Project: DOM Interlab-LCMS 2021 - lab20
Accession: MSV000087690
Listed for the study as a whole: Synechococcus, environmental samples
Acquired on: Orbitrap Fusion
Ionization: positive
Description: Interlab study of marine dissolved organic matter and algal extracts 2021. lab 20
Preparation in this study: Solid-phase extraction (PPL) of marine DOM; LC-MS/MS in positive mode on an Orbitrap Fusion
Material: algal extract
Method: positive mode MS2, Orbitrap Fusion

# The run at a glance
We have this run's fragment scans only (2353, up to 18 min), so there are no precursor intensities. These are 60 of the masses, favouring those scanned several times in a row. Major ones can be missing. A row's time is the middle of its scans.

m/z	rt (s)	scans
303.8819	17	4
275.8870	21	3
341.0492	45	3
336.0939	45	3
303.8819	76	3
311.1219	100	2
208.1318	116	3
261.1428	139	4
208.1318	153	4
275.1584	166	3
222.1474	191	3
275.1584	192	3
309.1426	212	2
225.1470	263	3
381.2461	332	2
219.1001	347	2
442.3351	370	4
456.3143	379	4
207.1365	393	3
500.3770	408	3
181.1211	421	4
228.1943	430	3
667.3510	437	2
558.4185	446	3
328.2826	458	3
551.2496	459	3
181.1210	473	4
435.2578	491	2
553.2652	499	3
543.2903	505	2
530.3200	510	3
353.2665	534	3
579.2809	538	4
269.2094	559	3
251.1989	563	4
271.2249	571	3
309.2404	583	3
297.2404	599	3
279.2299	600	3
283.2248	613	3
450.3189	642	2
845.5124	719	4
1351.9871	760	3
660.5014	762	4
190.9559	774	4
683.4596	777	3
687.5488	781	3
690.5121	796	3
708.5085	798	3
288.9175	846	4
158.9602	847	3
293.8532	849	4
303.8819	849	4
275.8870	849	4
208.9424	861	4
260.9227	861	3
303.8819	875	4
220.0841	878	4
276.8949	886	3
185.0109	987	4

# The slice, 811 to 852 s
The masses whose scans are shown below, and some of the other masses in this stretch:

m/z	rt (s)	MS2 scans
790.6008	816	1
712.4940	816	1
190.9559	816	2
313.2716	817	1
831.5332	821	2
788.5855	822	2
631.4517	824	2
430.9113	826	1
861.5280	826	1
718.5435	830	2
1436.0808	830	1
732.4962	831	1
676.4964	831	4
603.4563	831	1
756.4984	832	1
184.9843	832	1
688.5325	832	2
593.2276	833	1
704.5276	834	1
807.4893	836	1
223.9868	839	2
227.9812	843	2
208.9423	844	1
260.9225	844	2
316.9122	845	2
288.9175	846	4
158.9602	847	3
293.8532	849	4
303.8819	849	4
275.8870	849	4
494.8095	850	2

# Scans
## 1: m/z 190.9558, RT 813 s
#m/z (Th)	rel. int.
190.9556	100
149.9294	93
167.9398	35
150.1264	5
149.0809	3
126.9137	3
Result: Reads as inorganic or metal-containing ion.

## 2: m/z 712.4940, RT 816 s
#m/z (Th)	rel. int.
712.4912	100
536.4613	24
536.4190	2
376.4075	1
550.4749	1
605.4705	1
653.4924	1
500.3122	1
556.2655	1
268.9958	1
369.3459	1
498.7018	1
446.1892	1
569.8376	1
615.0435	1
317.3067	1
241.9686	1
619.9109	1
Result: Likely formula C37H71NO10 ([M+Na]+, ion C37H71NNaO10+). This ion alone may not settle the call.
Peak formulas, by exact mass:
- 712.4912 C37H71NNaO10+ (precursor)
- 653.4924 C36H70NaO8+ (CHNO2 lost)
- 605.4705 C35H66NaO6+
- 550.4749 C32H65NNaO4+
- 536.4613 C31H63NNaO4+

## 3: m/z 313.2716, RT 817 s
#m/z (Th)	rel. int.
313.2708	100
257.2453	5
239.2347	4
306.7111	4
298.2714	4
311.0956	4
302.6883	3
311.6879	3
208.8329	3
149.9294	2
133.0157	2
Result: Likely formula C19H36O3 ([M+H]+, ion C19H37O3+).

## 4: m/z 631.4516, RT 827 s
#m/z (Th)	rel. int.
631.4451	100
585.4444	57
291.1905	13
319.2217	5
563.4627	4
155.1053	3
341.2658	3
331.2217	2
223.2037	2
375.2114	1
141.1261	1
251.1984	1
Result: Neutral losses: CH2O2 to 585.4444. Small ions: 155.1053 C9H15O2+. Tentative formulas, best first: C36H64NaO7+ 0.09.

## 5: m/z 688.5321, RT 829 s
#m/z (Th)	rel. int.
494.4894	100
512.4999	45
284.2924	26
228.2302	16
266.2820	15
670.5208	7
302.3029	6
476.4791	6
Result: [M+H]+ of C38H73NO9; probably alpha-glucuronyl ceramide, CCCCCCCCCCCCCCCC(O)C(COC1OC(C(=O)O)C(O)C(O)C1O)NC(=O)CCCCCCCCCCCCC or a near isomer.
Peak formulas, by exact mass:
- 670.5208 C38H72NO8+ (H2O lost)
- 512.4999 C32H66NO3+
- 494.4894 C32H64NO2+
- 476.4791 C32H62NO+
- 302.3029 C18H40NO2+
- 284.2924 C18H38NO+
- 266.2820 C18H36N+
- 228.2302 C14H30NO+

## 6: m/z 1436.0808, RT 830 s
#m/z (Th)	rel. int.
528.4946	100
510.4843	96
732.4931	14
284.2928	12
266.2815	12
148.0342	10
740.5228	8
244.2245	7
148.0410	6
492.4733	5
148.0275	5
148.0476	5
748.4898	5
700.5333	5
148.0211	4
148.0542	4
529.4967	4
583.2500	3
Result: Tentative composition C78H151N2O20+. This ion alone may not settle the call. Much of the strong signal is not assigned to this ion.

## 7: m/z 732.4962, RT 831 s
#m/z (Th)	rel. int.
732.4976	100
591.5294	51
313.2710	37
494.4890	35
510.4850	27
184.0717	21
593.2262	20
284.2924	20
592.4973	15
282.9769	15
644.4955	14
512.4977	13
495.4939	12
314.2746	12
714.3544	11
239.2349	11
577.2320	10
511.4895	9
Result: Comes out with scan 5, and the two masses fit one molecule, C38H73NO9, as [M+H]+ there and [M+2Na-H]+ here. From this scan alone: Unknown.

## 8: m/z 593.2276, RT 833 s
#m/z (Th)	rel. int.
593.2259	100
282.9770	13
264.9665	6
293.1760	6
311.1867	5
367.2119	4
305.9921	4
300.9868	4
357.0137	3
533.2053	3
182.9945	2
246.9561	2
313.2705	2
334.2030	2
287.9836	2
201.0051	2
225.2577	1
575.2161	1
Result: Neutral losses: H2O to 575.2161, C2H4O2 to 533.2053.

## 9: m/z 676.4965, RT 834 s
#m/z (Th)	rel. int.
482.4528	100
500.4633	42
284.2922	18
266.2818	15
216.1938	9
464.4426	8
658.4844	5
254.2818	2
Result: Likely formula C36H69NO10 ([M+H]+, ion C36H70NO10+).
Structure candidates for C36H69NO10 [M+H]+, most likely first:
- CCCCCCCCCCCCCCCC(O)C(COC1OC(C(=O)O)C(O)C(O)C1O)NC(=O)C(O)CCCCCCCCCC (in silico), p=19%
- not listed, p=81%
Peak formulas, by exact mass:
- 658.4844 C36H68NO9+ (H2O lost)
- 500.4633 C30H62NO4+
- 482.4528 C30H60NO3+
- 464.4426 C30H58NO2+
- 284.2922 C18H38NO+
- 266.2818 C18H36N+
- 216.1938 C12H26NO2+

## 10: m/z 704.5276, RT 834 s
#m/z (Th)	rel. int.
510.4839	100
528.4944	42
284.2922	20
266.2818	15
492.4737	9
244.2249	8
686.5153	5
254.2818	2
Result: Tentatively Alpha-Galactouronosylceramide II, CCCCCCCCCCCCCCCC(O)C(COC1OC(C(=O)O)C(O)C(O)C1O)NC(=O)C(O)CCCCCCCCCCCC or a related isomer (C38H73NO10, [M+H]+).
Structure candidates for C38H73NO10 [M+H]+, most likely first:
- Alpha-Galactouronosylceramide II, CCCCCCCCCCCCCCCC(O)C(COC1OC(C(=O)O)C(O)C(O)C1O)NC(=O)C(O)CCCCCCCCCCCC, p=40%
- not listed, p=60%
Peak formulas, by exact mass:
- 686.5153 C38H72NO9+ (H2O lost)
- 528.4944 C32H66NO4+
- 510.4839 C32H64NO3+
- 492.4737 C32H62NO2+
- 284.2922 C18H38NO+
- 266.2818 C18H36N+
- 244.2249 C14H30NO2+

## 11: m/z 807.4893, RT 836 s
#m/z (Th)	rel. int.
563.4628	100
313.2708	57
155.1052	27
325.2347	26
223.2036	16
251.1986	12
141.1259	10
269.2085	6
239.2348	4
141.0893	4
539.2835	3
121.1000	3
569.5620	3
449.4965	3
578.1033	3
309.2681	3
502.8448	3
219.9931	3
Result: Small ions: 155.1052 C9H15O2+, 141.1259 C9H17O+.

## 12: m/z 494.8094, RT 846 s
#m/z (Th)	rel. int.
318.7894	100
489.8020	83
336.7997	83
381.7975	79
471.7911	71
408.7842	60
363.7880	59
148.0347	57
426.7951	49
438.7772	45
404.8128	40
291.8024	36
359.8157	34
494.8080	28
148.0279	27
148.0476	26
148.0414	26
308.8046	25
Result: Reads as inorganic or metal-containing ion.

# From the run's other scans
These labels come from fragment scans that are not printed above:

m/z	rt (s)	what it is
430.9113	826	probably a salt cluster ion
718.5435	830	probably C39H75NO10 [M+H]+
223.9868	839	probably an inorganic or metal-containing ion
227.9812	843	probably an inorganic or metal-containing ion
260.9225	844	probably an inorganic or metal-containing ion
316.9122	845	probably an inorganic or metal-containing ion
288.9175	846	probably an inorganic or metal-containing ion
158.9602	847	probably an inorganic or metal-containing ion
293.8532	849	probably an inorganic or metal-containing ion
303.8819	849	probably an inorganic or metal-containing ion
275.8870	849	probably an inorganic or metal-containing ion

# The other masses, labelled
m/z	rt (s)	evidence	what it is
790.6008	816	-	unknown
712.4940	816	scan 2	probably C37H71NO10 [M+Na]+
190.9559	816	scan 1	probably an inorganic or metal-containing ion
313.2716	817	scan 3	probably C19H36O3 [M+H]+
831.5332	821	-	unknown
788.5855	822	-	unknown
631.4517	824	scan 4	unknown
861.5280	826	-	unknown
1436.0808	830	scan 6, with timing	probably [2M+H]+ of the molecule that gives 718.5435 (C39H75NO10)
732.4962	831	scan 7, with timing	probably [M+2Na-H]+ of the molecule that gives 688.5325 (likely alpha-glucuronyl ceramide or an isomer)
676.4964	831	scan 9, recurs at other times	probably C36H69NO10 [M+H]+ (perhaps background, or a peak's tail)
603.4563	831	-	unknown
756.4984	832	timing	probably [M+K]+ of the molecule that gives 718.5435 (C39H75NO10)
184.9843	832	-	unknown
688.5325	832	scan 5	likely alpha-glucuronyl ceramide or an isomer, C38H73NO9 [M+H]+
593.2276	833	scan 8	unknown
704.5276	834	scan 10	tentatively Alpha-Galactouronosylceramide II or an isomer, C38H73NO10 [M+H]+
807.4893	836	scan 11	unknown
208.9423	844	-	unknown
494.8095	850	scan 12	probably an inorganic or metal-containing ion

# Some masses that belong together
- At 830 s, 3 masses probably come from one molecule, C39H75NO10: 718.5435 [M+H]+, 756.4984 [M+K]+ and 1436.0808 [2M+H]+.
- At 832 s, 2 masses probably come from one molecule, likely alpha-glucuronyl ceramide or an isomer (C38H73NO9): 688.5325 [M+H]+ and 732.4962 [M+2Na-H]+.